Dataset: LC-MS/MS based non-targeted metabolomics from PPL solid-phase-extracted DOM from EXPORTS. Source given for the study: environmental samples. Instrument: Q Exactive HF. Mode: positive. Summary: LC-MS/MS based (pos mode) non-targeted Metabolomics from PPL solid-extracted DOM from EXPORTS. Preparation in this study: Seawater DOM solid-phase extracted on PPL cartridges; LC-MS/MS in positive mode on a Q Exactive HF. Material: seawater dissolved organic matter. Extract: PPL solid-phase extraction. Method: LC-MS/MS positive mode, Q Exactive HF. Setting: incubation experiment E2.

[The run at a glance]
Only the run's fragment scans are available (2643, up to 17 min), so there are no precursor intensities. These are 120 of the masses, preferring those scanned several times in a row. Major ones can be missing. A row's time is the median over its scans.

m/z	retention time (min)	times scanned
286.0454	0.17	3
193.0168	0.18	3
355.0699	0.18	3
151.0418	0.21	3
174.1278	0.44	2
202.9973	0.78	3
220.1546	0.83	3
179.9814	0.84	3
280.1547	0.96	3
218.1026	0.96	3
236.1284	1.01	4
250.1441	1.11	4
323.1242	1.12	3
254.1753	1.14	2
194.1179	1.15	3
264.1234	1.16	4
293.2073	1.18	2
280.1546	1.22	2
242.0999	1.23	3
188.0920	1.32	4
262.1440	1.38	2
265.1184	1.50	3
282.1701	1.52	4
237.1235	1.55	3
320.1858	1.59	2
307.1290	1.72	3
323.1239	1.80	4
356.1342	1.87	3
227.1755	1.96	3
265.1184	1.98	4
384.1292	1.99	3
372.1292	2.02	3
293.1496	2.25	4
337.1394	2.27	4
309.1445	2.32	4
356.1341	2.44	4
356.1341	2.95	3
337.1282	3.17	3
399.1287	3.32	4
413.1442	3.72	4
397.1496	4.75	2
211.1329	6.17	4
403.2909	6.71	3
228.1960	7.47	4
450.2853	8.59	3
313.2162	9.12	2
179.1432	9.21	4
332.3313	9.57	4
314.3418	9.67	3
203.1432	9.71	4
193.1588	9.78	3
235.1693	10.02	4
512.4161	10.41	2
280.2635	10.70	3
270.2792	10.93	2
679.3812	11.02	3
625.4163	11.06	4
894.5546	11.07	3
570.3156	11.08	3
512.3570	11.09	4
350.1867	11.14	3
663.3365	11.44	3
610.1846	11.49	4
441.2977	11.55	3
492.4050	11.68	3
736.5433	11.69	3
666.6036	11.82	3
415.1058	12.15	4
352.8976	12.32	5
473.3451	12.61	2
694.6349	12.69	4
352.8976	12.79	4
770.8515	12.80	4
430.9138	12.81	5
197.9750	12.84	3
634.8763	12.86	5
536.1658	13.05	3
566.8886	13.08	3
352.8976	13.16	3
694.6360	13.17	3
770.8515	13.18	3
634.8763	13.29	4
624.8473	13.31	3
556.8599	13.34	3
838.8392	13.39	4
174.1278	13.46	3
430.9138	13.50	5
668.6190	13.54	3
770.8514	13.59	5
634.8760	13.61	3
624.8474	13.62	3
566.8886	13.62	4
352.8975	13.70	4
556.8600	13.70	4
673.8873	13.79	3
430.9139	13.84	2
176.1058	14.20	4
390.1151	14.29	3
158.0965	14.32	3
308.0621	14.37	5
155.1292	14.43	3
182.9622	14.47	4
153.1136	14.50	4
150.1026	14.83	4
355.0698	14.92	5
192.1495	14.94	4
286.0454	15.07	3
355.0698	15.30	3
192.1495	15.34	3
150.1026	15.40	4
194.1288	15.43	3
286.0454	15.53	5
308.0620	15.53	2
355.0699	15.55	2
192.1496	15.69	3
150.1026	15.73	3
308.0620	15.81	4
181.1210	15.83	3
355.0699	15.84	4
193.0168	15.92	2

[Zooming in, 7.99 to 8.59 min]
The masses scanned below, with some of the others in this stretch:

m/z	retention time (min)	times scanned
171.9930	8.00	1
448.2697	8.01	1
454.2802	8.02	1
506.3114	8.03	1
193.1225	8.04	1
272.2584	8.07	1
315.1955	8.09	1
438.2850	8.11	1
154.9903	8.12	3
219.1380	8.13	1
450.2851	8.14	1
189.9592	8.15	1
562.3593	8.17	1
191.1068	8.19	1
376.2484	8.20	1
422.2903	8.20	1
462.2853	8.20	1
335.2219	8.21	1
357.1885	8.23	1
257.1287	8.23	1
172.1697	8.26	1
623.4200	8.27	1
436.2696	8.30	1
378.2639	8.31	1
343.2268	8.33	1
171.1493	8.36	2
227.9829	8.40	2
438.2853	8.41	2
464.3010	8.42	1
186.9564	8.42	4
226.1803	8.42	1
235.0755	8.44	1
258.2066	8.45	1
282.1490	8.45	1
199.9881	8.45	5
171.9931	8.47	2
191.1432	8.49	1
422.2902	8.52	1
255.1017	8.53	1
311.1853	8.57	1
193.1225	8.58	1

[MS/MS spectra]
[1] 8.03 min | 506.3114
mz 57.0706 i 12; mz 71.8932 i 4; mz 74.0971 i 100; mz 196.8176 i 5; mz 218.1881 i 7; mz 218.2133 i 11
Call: Small ions: 74.0971 C4H12N+. Ranked ion formulas (unconfirmed): C28H44NO7+, score 0.25. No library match.

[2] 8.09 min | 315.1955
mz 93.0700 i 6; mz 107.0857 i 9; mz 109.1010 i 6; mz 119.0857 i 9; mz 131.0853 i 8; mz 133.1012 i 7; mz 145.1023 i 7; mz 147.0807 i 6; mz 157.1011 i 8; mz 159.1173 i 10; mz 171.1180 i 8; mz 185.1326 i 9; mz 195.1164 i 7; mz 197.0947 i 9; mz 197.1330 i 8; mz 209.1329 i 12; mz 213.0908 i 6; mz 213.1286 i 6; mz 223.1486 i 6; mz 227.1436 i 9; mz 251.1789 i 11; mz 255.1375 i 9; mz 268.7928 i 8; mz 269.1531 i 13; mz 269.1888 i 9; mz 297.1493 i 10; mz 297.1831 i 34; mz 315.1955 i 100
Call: Ion formula C20H27O3+; adduct and structure open.
Fragment ions:
- 315.1955 = C20H27O3+ (precursor)
- 227.1436 = C16H19O+ loss of C4H8O2
- 223.1486 = C17H19+ loss of C3H8O3
- 213.1286 = C15H17O+
- 213.0908 = C14H13O2+
- 209.1329 = C16H17+
- 197.1330 = C15H17+
- 185.1326 = C14H17+
- 171.1180 = C13H15+
- 159.1173 = C12H15+
- 157.1011 = C12H13+
- 147.0807 = C10H11O+
- 145.1023 = C11H13+
- 133.1012 = C10H13+
- 131.0853 = C10H11+
- 119.0857 = C9H11+
- 109.1010 = C8H13+
- 107.0857 = C8H11+
- 93.0700 = C7H9+

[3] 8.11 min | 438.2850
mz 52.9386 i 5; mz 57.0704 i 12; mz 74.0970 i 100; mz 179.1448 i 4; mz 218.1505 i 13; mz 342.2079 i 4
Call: Best ion formula, uncertain: C24H40NO6+.
Fragment ions:
- 74.0970 = C4H12N+
- 57.0704 = C4H9+

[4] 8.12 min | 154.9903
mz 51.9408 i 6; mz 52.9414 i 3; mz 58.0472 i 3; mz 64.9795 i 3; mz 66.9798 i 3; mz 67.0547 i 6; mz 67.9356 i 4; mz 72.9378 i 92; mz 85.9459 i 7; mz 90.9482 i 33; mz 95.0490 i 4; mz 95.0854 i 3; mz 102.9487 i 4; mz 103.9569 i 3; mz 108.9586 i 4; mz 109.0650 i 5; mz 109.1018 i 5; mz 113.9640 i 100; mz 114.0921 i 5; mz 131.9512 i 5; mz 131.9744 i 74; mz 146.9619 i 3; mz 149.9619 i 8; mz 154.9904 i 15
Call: Likely inorganic or metal-containing ion.

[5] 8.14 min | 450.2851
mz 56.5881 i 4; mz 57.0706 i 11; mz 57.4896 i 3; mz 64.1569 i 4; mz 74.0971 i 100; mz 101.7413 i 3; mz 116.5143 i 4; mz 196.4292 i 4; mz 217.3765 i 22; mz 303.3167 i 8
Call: Best ion formula, uncertain: C25H40NO6+. A better scan would help confirm this.
Fragment ions:
- 74.0971 = C4H12N+
- 57.0706 = C4H9+

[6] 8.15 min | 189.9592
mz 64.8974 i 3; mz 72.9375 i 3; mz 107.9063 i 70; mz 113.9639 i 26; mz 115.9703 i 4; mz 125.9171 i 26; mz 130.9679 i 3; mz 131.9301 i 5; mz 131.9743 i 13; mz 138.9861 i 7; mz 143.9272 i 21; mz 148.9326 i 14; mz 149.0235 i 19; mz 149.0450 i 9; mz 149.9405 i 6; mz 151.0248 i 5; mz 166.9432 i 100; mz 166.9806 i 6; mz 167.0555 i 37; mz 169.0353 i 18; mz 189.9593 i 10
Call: Likely inorganic or metal-containing ion.

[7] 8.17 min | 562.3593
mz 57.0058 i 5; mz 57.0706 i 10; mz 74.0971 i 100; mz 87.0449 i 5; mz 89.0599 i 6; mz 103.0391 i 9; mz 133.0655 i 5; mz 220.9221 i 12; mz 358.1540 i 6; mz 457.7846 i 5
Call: Best ion formula, uncertain: C28H52NO10+. A better scan would help confirm this.
Fragment ions:
- 133.0655 = C9H9O+
- 103.0391 = C4H7O3+
- 89.0599 = C4H9O2+
- 87.0449 = C4H7O2+
- 57.0706 = C4H9+

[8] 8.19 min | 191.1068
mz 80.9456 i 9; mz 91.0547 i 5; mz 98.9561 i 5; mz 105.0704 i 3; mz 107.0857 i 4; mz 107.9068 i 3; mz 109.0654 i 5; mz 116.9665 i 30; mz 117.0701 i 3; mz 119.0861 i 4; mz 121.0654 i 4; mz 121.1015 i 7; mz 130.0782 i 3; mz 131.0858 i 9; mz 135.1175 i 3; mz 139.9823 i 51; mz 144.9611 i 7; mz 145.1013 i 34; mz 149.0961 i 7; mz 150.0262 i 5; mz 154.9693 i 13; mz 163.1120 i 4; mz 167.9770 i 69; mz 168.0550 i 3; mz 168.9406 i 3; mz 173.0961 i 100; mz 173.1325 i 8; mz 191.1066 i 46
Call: Ion formula C12H15O2+; adduct and structure open.

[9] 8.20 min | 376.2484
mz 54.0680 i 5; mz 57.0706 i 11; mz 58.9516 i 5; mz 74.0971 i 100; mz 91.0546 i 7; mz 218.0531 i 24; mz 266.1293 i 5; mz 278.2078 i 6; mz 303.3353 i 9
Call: Ion formula C22H34NO4+; adduct and structure open. A better scan would help confirm this.
Fragment ions:
- 91.0546 = C7H7+
- 74.0971 = C4H12N+
- 57.0706 = C4H9+

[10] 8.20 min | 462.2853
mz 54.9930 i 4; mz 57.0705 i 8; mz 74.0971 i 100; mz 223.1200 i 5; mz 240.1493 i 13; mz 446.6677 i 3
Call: Best ion formula, uncertain: C26H40NO6+. A better scan would help confirm this.
Fragment ions:
- 74.0971 = C4H12N+
- 57.0705 = C4H9+

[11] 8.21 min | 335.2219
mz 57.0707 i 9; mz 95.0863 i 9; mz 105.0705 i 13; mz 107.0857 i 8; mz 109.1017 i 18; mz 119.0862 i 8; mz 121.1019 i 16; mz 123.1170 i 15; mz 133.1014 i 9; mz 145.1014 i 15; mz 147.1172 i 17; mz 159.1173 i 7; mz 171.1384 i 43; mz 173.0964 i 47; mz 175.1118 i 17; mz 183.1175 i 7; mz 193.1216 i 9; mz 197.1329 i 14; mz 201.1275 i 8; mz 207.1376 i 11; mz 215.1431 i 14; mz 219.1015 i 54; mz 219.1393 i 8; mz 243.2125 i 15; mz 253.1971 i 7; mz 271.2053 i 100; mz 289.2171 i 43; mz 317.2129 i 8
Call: Likely formula C20H30O4 ([M+H]+, ion C20H31O4+).
Fragment ions:
- 317.2129 = C20H29O3+ loss of H2O
- 289.2171 = C19H29O2+ loss of CH2O2
- 243.2125 = C18H27+ loss of C2H4O4
- 219.1393 = C14H19O2+
- 219.1015 = C13H15O3+
- 215.1431 = C15H19O+
- 201.1275 = C14H17O+
- 183.1175 = C14H15+
- 175.1118 = C12H15O+
- 173.0964 = C12H13O+
- 171.1384 = C10H19O2+
- 159.1173 = C12H15+
- 147.1172 = C11H15+
- 145.1014 = C11H13+
- 133.1014 = C10H13+
- 123.1170 = C9H15+
- 121.1019 = C9H13+
- 119.0862 = C9H11+
- 109.1017 = C8H13+
- 107.0857 = C8H11+
- 105.0705 = C8H9+
- 95.0863 = C7H11+
- 57.0707 = C4H9+

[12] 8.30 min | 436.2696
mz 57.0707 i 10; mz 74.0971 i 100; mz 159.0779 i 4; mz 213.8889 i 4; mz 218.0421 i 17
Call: Best ion formula, uncertain: C24H38NO6+. A better scan would help confirm this.
Fragment ions:
- 74.0971 = C4H12N+
- 57.0707 = C4H9+

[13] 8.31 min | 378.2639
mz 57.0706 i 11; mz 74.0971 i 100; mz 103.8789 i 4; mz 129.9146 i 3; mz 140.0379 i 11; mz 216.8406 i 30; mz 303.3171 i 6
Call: Ion formula C22H36NO4+; adduct and structure open. A better scan would help confirm this.
Fragment ions:
- 74.0971 = C4H12N+
- 57.0706 = C4H9+
Chance of each structure for C22H35NO4 [M+H]+:
- p-nitrophenyl palmitate, CCCCCCCCCCCCCCCC(=O)Oc1ccc([N+](=O)[O-])cc1, p=0.07
- pentadecyl 4-nitrobenzoate, CCCCCCCCCCCCCCCOC(=O)c1ccc([N+](=O)[O-])cc1, p=0.03
- not listed, p=0.90

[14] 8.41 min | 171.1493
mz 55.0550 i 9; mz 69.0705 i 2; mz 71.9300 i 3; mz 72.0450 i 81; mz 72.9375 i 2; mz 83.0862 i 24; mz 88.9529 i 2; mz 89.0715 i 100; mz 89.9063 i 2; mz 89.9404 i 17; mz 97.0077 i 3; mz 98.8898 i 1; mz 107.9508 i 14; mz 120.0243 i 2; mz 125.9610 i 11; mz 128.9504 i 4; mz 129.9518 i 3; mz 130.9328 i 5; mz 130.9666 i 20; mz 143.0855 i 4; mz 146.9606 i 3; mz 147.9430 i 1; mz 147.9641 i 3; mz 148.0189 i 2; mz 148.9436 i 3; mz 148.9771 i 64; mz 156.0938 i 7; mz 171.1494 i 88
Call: Tentatively 3-Cyclohexyl-1,1-dimethylurea, CN(C)C(=O)NC1CCCCC1 or a related isomer (C9H18N2O, [M+H]+).
Fragment ions:
- 171.1494 = C9H19N2O+ (precursor)
- 89.0715 = C3H9N2O+ loss of C6H10
- 83.0862 = C6H11+ loss of C3H8N2O
- 72.0450 = C3H6NO+ loss of C6H13N
- 55.0550 = C4H7+
Chance of each structure for C9H18N2O [M+H]+:
- 3-Cyclohexyl-1,1-dimethylurea, CN(C)C(=O)NC1CCCCC1, p=0.48
- not listed, p=0.52

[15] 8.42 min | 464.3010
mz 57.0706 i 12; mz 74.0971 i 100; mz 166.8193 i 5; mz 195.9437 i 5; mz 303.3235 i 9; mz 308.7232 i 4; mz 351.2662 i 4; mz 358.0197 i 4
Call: Best ion formula, uncertain: C26H42NO6+. A better scan would help confirm this.
Fragment ions:
- 74.0971 = C4H12N+
- 57.0706 = C4H9+

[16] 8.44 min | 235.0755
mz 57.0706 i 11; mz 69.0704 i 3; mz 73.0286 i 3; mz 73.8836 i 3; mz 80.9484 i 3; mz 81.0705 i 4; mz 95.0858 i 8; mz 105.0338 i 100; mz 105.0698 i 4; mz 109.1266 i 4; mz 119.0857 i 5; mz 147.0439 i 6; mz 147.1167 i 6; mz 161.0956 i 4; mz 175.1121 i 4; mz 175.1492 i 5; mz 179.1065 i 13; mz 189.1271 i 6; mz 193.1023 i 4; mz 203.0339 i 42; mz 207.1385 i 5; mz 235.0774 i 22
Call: Best ion formula, uncertain: C16H11O2+. A better scan would help confirm this.
Fragment ions:
- 235.0774 = C16H11O2+ (precursor)
- 147.0439 = C9H7O2+ loss of C7H4
- 105.0338 = C7H5O+

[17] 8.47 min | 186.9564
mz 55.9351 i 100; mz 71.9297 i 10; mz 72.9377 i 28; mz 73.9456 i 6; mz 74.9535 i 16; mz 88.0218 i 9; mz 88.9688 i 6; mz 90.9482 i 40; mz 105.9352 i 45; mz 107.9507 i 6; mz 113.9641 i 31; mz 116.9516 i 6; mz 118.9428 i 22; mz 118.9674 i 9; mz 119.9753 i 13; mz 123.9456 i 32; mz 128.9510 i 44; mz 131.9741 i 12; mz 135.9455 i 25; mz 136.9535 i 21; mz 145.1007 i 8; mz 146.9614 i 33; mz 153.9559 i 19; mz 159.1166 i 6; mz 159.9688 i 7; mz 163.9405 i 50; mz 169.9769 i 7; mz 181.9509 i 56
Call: Likely inorganic or metal-containing ion.

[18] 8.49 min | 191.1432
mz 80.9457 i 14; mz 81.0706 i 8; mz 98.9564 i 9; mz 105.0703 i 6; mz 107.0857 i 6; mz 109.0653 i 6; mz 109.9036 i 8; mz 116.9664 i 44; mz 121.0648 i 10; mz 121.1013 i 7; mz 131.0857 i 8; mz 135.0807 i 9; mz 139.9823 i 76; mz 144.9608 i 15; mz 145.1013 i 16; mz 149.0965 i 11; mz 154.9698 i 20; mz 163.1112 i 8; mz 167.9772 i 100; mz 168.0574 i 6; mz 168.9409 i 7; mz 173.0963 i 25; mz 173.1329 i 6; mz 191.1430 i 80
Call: Ion formula C13H19O+; adduct and structure open. A better scan would help confirm this. Much of the strong signal is not assigned to this ion.

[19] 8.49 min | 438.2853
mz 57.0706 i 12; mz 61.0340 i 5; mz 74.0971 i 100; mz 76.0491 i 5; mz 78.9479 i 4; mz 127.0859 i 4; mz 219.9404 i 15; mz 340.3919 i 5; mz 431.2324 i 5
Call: Best ion formula, uncertain: C24H40NO6+.
Fragment ions:
- 74.0971 = C4H12N+
- 57.0706 = C4H9+

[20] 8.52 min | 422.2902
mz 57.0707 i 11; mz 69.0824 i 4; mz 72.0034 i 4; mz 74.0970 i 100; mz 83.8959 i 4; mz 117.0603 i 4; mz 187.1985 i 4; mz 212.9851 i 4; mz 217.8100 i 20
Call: Best ion formula, uncertain: C24H40NO5+. A better scan would help confirm this.
Fragment ions:
- 74.0970 = C4H12N+
- 57.0707 = C4H9+

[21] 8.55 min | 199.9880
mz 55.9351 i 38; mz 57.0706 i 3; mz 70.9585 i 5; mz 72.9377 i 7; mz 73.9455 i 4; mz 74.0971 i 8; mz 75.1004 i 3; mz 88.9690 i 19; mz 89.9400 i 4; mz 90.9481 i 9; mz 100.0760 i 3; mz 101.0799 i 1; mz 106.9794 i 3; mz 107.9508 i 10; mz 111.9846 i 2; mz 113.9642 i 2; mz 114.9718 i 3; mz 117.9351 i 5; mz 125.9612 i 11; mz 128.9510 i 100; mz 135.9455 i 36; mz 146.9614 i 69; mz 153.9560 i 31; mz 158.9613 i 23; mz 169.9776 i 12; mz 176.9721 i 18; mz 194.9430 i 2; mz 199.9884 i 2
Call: Likely inorganic or metal-containing ion.

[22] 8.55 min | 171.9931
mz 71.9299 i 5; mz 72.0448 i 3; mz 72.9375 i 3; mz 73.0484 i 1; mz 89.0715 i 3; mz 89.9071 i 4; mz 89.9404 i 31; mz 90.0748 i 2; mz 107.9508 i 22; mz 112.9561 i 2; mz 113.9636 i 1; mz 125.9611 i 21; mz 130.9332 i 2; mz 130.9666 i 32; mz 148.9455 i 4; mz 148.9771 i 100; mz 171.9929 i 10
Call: Likely inorganic or metal-containing ion.

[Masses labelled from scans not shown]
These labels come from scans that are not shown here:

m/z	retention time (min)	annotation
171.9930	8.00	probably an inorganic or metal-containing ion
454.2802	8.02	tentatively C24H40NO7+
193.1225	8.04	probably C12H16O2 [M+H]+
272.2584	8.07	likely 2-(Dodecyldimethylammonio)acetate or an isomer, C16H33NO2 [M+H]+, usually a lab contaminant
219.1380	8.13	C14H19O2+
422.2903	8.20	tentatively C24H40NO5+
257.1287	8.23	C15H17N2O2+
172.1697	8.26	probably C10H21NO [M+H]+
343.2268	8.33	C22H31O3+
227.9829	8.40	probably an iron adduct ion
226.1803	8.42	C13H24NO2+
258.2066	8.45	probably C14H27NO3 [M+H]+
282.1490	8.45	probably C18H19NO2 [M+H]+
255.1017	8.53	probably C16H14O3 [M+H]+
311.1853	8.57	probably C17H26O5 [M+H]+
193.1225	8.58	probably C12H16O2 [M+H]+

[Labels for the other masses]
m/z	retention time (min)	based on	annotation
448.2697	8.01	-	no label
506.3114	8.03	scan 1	no label
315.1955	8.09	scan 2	C20H27O3+
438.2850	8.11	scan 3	tentatively C24H40NO6+
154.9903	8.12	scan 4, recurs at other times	probably an inorganic or metal-containing ion (perhaps background, or a peak's tail)
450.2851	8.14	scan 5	tentatively C25H40NO6+
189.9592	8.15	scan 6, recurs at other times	probably an inorganic or metal-containing ion (perhaps background, or a peak's tail)
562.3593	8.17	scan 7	tentatively C28H52NO10+
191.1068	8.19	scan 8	probably C12H15O2+
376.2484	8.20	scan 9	probably C22H34NO4+
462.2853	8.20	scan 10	tentatively C26H40NO6+
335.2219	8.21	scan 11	probably C20H30O4 [M+H]+
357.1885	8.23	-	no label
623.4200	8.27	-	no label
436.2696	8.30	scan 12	tentatively C24H38NO6+
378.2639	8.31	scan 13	probably C22H36NO4+
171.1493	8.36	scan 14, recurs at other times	tentatively 3-Cyclohexyl-1,1-dimethylurea or an isomer, C9H18N2O [M+H]+ (perhaps background, or a peak's tail)
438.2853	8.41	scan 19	tentatively C24H40NO6+
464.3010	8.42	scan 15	tentatively C26H42NO6+
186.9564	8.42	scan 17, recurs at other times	probably an inorganic or metal-containing ion (perhaps background, or a peak's tail)
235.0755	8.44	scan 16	tentatively C16H11O2+
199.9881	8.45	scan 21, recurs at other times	probably an inorganic or metal-containing ion (perhaps background, or a peak's tail)
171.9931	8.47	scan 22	probably an inorganic or metal-containing ion
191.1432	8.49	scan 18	probably C13H19O+ (the spectrum may be mixed)
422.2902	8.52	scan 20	tentatively C24H40NO5+